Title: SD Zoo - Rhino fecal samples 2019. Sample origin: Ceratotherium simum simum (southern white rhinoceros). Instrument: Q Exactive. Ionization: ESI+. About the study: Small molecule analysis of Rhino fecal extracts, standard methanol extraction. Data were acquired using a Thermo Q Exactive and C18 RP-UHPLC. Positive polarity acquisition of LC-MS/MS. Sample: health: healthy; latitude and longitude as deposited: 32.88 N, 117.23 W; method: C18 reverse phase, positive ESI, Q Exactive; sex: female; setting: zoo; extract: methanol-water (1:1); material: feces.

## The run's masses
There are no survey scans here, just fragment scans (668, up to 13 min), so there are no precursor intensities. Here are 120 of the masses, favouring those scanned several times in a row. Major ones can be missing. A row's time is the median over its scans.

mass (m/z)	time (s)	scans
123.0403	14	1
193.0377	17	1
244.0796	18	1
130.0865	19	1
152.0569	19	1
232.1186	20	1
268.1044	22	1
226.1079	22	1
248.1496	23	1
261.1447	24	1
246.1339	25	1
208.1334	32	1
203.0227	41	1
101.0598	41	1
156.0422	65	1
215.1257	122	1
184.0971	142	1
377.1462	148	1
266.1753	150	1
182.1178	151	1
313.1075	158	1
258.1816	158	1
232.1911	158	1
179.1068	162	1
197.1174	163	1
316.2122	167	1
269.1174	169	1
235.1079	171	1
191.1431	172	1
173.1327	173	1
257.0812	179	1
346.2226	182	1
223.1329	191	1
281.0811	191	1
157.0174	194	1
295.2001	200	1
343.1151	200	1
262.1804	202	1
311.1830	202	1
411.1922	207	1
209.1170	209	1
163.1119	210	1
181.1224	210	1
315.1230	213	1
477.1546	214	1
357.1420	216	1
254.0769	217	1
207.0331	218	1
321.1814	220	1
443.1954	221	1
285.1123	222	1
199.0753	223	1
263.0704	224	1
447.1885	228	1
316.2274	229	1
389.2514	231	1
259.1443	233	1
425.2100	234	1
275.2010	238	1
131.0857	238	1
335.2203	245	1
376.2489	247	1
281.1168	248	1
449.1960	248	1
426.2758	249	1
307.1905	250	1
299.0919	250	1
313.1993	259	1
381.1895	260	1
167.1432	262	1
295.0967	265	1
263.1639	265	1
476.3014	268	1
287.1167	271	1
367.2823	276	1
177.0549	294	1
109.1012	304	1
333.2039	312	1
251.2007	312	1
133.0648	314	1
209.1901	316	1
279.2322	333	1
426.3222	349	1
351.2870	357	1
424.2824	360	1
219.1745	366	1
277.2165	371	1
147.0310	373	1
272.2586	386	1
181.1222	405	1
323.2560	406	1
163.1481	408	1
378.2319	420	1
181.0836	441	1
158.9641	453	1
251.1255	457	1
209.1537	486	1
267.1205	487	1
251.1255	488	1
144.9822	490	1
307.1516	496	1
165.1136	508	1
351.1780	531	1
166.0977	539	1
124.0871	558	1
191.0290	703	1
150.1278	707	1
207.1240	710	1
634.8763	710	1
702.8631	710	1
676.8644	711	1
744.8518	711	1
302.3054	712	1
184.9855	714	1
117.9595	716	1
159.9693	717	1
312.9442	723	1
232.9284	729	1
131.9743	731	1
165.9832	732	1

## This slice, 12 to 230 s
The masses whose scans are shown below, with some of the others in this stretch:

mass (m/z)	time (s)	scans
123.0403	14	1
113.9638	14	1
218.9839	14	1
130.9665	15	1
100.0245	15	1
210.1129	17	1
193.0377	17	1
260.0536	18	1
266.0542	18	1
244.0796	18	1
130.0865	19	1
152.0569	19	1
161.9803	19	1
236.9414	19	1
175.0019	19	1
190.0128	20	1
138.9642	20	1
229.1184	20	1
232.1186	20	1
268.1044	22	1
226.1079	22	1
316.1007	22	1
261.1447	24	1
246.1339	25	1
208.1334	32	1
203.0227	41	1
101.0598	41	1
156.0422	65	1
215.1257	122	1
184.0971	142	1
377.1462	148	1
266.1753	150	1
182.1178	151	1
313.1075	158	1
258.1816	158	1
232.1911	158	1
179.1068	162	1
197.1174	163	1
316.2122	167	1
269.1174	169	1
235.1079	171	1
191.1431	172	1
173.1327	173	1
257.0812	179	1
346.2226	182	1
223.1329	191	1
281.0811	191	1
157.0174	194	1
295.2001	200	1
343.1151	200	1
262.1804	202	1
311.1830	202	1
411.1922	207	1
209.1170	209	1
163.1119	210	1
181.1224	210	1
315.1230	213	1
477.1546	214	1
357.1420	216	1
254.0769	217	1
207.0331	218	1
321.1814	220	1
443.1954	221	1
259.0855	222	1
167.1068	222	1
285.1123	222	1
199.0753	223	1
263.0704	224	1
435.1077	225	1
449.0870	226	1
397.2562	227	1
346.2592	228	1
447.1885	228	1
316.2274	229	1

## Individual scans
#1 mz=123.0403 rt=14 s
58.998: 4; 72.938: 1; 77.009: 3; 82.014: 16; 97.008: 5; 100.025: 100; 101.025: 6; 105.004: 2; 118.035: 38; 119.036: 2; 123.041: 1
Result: Probably not a sample metabolite as such: magnesium adduct ion, MgC4H7N2O+. Estimated probability 0.89.

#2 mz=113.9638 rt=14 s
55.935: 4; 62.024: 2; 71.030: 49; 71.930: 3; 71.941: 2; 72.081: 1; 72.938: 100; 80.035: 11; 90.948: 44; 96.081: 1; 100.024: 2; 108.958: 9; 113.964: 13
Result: Probably not a sample metabolite as such: iron adduct ion, FeC2H4NO+. Estimated probability 0.97.

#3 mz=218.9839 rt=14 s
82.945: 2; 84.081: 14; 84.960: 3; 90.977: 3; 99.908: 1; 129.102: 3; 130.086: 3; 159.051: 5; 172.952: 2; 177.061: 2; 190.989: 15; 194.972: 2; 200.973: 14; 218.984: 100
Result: Best ion formula, uncertain: C7H4N2NaO3S+. The call may need more than this one scan.

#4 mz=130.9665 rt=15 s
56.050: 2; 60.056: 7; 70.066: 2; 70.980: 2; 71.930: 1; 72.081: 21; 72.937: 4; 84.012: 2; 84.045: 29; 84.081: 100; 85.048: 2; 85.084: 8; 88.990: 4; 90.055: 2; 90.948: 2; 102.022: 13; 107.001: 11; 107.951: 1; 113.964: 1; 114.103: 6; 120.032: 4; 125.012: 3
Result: Probably not a sample metabolite as such: iron adduct ion, FeC2H5NO2+. This scan alone may not settle the call. Estimated probability 0.95.

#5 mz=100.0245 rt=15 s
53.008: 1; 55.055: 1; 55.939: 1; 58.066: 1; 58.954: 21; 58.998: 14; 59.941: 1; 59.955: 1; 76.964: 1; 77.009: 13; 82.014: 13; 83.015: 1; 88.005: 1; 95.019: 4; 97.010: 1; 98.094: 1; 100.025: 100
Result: Probably not a sample metabolite as such: magnesium adduct ion, MgC2H6NO2+. Estimated probability 0.74.

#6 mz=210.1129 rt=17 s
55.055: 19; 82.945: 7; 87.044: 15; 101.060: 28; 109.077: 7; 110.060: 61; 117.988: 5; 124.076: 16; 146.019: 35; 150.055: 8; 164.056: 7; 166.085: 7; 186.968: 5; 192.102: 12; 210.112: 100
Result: Likely formula C11H15NO3 ([M+H]+, ion C11H16NO3+). Estimated probability 0.78.
Peak formulas, by exact mass: 55.055 C4H7+ | 87.044 C4H7O2+ | 101.060 C5H9O2+ | 110.060 C6H8NO+ | 124.076 C7H10NO+ (loss of C4H6O2) | 150.055 C8H8NO2+ (loss of C3H8O) | 166.085 C9H12NO2+ (loss of C2H4O) | 192.102 C11H14NO2+ (loss of H2O) | 210.112 C11H16NO3+ precursor

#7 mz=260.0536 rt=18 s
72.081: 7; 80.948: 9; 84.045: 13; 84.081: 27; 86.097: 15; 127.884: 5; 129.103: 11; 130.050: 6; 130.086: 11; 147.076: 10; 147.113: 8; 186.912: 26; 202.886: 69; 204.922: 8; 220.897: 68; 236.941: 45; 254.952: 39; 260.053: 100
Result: By mass alone: 130.050 C5H8NO3+, 84.045 C4H6NO+.

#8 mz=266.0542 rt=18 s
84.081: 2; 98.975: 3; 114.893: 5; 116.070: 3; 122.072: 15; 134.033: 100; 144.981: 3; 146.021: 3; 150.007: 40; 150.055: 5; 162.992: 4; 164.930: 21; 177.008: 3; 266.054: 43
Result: Tentatively Deoxycytidine, N=c1ccn(C2CC(O)C(CO)O2)c(O)n1 (C9H13N3O4, [M+K]+). This scan alone may not settle the call. Estimated probability 0.55.
Peak formulas, by exact mass: 122.072 C6H8N3+ | 150.007 C4H5KN3O+ | 150.055 C8H8NO2+ | 266.054 C9H13KN3O4+ precursor
Possible structures for C9H13N3O4 [M+K]+ (probability): Deoxycytidine, N=c1ccn(C2CC(O)C(CO)O2)c(O)n1: 55% | none of these: 45%

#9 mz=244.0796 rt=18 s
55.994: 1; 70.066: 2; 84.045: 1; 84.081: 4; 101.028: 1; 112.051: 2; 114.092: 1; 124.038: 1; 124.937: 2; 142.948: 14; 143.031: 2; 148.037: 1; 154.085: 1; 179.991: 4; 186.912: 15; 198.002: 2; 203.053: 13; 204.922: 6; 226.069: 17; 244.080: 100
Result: Likely formula C8H15NO6 ([M+Na]+, ion C8H15NNaO6+).

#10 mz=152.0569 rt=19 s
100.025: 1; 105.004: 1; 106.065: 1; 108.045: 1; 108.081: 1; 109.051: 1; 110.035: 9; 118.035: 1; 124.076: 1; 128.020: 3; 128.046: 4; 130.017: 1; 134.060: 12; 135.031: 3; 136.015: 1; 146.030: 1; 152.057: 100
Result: The ion is C5H6N5O+.

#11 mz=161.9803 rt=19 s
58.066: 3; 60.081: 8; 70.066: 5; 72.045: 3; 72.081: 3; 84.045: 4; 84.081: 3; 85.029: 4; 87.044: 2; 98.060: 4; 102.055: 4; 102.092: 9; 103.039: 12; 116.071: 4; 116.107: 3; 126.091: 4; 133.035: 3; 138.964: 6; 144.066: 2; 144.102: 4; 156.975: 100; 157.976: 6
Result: Unknown.

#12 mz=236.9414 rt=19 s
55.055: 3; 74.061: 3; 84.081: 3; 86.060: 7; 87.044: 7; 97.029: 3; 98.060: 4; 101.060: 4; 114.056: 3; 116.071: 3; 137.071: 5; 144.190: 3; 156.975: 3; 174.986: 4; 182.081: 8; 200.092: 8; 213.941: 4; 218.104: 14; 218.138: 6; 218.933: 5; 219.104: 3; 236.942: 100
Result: Likely inorganic or metal-containing ion. This scan alone may not settle the call. Estimated probability 0.78.

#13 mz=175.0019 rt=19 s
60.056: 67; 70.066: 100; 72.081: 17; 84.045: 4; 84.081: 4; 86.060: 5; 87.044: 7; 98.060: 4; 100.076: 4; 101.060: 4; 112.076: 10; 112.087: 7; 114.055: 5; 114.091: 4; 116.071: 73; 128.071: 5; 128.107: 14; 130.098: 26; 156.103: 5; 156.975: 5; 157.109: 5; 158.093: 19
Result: No confident match or formula.

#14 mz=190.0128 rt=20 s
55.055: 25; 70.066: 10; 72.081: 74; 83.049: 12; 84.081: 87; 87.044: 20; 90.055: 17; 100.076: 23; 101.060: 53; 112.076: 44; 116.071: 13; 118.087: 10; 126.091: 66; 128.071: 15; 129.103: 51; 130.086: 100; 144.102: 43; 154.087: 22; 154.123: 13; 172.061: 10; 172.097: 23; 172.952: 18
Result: No annotation.

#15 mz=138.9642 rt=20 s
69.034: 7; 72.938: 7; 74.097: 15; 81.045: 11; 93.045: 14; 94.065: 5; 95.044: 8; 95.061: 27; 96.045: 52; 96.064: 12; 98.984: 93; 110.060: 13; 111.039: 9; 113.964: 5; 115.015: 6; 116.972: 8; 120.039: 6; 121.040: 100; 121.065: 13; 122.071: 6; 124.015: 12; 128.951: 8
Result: Unassigned.

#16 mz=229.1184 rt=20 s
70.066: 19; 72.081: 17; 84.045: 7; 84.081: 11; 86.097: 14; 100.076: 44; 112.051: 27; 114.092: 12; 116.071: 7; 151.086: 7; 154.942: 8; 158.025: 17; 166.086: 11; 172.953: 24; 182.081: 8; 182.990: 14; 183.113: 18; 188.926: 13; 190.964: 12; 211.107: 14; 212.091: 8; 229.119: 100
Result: Likely formula C10H16N2O4 ([M+H]+, ion C10H17N2O4+). Estimated probability 0.81.
Peak formulas, by exact mass: 70.066 C4H8N+ | 72.081 C4H10N+ | 84.045 C4H6NO+ | 84.081 C5H10N+ | 86.097 C5H12N+ | 100.076 C5H10NO+ | 114.092 C6H12NO+ | 116.071 C5H10NO2+ | 166.086 C9H12NO2+ (loss of CH5NO2) | 182.081 C9H12NO3+ (loss of CH5NO) | 183.113 C9H15N2O2+ (loss of CH2O2) | 211.107 C10H15N2O3+ (loss of H2O) | 229.119 C10H17N2O4+ precursor

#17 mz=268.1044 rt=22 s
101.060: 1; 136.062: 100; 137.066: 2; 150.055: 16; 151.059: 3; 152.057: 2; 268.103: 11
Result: [M+H]+ of C10H13N5O4, probably Adenosine, Nc1ncnc2c1ncn2C1OC(CO)C(O)C1O. Estimated probability 0.76. Class: Purine nucleosides.
Peak formulas, by exact mass: 136.062 C5H6N5+ protonated adenine | 150.055 C8H8NO2+ | 268.103 C10H14N5O4+ precursor
Possible structures for C10H13N5O4 [M+H]+ (probability): Adenosine, Nc1ncnc2c1ncn2C1OC(CO)C(O)C1O: 76% | none of these: 24%

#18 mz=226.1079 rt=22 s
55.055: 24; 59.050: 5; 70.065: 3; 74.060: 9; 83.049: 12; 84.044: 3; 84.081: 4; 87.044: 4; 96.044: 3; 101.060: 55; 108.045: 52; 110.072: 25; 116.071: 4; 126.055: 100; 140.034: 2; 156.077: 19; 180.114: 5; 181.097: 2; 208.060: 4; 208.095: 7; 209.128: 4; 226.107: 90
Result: Best ion formula, uncertain: C11H16NO4+. Estimated probability 0.89.
Peak formulas, by exact mass: 55.055 C4H7+ | 59.050 C3H7O+ | 74.060 C3H8NO+ | 83.049 C5H7O+ | 87.044 C4H7O2+ | 101.060 C5H9O2+ | 108.045 C6H6NO+ | 116.071 C5H10NO2+ | 126.055 C6H8NO2+ | 226.107 C11H16NO4+ precursor

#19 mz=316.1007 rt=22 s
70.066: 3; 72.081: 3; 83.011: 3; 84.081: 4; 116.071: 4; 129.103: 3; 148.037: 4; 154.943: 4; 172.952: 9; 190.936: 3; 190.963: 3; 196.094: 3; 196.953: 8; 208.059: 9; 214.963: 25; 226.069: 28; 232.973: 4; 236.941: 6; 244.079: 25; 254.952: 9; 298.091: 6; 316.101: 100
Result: Tentatively N-Acetylmuramic Acid, CC(=O)NC1C(O)OC(CO)C(O)C1OC(C)C(=O)O (C11H19NO8, [M+Na]+). Estimated probability 0.58.
Peak formulas, by exact mass: 70.066 C4H8N+ | 72.081 C4H10N+ | 83.011 C2H4NaO2+ | 84.081 C5H10N+ | 116.071 C5H10NO2+ | 148.037 C6H7NNaO2+ | 196.094 C8H15NNaO3+ | 208.059 C8H11NNaO4+ | 226.069 C8H13NNaO5+ (loss of C3H6O3) | 244.079 C8H15NNaO6+ (loss of C3H4O2) | 298.091 C11H17NNaO7+ (loss of H2O) | 316.101 C11H19NNaO8+ precursor
Possible structures for C11H19NO8 [M+Na]+ (probability): N-Acetylmuramic Acid, CC(=O)NC1C(O)OC(CO)C(O)C1OC(C)C(=O)O: 76% | CC(=O)NC1C(O)OC(CO)C(O)C1OCCC(=O)O: 4% | CC(=O)NC(C=O)C(OCCC(=O)O)C(O)C(O)CO: 3% | none of these: 17%

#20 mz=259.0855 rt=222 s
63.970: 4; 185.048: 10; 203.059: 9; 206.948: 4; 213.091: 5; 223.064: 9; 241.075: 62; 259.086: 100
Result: Likely metal adduct ion. Estimated probability 0.90.

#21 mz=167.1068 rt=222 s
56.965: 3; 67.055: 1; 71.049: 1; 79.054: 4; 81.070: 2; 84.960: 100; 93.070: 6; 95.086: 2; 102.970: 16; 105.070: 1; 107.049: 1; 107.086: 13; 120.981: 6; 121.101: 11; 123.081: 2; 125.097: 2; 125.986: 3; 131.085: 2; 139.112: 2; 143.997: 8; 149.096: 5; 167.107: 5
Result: Best ion formula, uncertain: C10H15O2+. Some main peaks are unassigned, so the spectrum may be mixed.

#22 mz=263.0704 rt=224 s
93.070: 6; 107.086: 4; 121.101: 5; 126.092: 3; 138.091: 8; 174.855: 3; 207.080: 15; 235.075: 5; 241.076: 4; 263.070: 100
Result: Best ion formula, uncertain: C17H11O3+. This scan alone may not settle the call.

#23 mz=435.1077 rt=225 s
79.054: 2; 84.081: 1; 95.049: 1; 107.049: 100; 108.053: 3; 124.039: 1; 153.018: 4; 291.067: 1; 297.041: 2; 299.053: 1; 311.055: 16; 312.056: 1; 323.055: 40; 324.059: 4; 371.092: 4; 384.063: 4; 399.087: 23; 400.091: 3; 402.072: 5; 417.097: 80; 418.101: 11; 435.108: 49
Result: Likely formula C24H18O8 ([M+H]+, ion C24H19O8+). Estimated probability 0.78.
Peak formulas, by exact mass: 107.049 C7H7O+ | 153.018 C7H5O4+ | 311.055 C17H11O6+ | 323.055 C18H11O6+ | 399.087 C24H15O6+ (loss of 2 H2O) | 417.097 C24H17O7+ (loss of H2O) | 435.108 C24H19O8+ precursor

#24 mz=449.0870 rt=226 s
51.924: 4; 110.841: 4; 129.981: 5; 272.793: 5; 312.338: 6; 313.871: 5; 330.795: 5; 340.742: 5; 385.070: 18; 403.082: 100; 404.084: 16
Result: Best ion formula, uncertain: C24H17O9+. This scan alone may not settle the call. Estimated probability 0.73.
Peak formulas, by exact mass: 385.070 C23H13O6+ (loss of CH2O2 + H2O) | 403.082 C23H15O7+ (loss of CH2O2)

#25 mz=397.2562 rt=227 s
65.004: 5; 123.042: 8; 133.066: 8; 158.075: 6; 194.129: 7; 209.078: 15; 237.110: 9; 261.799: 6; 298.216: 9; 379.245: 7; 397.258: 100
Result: Best ion formula, uncertain: C20H38NaO6+. This scan alone may not settle the call. Estimated probability 0.72.
Peak formulas, by exact mass: 123.042 C5H8NaO2+ | 133.066 C9H9O+ | 209.078 C9H14NaO4+ | 237.110 C11H18NaO4+ | 397.258 C20H38NaO6+ precursor

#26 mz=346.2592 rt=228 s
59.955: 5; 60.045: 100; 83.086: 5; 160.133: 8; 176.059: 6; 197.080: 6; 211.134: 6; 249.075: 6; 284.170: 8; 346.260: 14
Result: Best ion formula, uncertain: C18H36NO5+. This scan alone may not settle the call. Estimated probability 0.75.
Peak formulas, by exact mass: 60.045 C2H6NO+ | 83.086 C6H11+ | 160.133 C8H18NO2+ | 346.260 C18H36NO5+ precursor

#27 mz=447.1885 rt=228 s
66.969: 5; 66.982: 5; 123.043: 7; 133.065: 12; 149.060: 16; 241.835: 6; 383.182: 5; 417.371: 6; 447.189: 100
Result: Best ion formula, uncertain: C24H28N2NaO5+. This scan alone may not settle the call. Estimated probability 0.80.
Peak formulas, by exact mass: 123.043 C7H7O2+ | 133.065 C9H9O+ | 149.060 C9H9O2+ | 447.189 C24H28N2NaO5+ precursor

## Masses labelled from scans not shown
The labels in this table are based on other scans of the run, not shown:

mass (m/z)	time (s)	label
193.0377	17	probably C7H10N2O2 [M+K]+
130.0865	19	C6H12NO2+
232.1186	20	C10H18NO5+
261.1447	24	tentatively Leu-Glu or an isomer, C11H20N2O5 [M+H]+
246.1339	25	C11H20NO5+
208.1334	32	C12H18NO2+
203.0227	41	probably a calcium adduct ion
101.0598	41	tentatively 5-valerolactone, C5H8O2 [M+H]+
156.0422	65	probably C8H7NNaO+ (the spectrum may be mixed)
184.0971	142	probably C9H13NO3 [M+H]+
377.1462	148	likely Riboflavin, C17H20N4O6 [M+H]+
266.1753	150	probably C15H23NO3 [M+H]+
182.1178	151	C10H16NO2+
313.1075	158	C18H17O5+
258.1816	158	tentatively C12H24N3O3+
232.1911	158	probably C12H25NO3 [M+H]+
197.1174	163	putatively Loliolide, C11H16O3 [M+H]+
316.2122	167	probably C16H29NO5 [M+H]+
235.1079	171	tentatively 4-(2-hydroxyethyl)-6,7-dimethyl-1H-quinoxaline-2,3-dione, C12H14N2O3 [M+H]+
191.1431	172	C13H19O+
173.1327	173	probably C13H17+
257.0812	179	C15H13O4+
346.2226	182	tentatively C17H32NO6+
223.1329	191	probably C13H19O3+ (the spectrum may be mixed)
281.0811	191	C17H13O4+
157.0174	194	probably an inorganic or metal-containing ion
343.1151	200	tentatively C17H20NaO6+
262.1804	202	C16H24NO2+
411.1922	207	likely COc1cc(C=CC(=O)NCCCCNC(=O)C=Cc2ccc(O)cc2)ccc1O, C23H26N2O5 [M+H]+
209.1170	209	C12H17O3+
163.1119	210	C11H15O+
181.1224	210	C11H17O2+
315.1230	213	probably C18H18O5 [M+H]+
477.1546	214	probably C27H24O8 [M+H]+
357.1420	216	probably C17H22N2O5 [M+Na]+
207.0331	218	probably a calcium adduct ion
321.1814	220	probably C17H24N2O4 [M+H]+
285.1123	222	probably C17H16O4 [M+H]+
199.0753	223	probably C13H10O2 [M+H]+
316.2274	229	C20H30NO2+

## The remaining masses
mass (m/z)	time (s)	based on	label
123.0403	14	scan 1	probably a magnesium adduct ion
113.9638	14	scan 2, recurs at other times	probably an iron adduct ion (perhaps background, or a peak's tail)
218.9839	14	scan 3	tentatively C7H4N2NaO3S+
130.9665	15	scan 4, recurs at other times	probably an iron adduct ion (perhaps background, or a peak's tail)
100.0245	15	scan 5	probably a magnesium adduct ion
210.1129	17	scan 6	probably C11H15NO3 [M+H]+
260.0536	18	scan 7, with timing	probably [M+K]+ of the molecule that gives 244.0796 (C8H15NO6)
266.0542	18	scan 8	tentatively Deoxycytidine, C9H13N3O4 [M+K]+
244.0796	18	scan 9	probably C8H15NO6 [M+Na]+
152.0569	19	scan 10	probably C5H6N5O+
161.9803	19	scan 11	unknown
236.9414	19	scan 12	probably an inorganic or metal-containing ion
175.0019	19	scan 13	unknown
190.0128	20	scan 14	unknown
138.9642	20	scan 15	unknown
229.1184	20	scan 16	probably C10H16N2O4 [M+H]+
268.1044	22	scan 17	likely Adenosine, C10H13N5O4 [M+H]+
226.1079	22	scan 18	tentatively C11H16NO4+
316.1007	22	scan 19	tentatively N-Acetylmuramic Acid, C11H19NO8 [M+Na]+
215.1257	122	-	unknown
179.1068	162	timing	probably [M+H-H2O]+ of the molecule that gives 197.1174 (putatively Loliolide)
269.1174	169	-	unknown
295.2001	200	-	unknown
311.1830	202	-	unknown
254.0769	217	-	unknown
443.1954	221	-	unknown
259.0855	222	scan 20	probably a metal adduct ion
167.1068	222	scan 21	tentatively C10H15O2+ (the spectrum may be mixed)
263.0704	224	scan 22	tentatively C17H11O3+
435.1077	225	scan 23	probably C24H18O8 [M+H]+
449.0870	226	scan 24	tentatively C24H17O9+
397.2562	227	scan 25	tentatively C20H38NaO6+
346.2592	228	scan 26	tentatively C18H36NO5+
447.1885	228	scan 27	tentatively C24H28N2NaO5+

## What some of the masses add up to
- At 18 s, 2 masses probably come from one molecule, C8H15NO6: 244.0796 [M+Na]+ and 260.0536 [M+K]+.
- At 163 s, 2 masses probably come from one molecule, putatively Loliolide (C11H16O3): 197.1174 [M+H]+ and 179.1068 [M+H-H2O]+.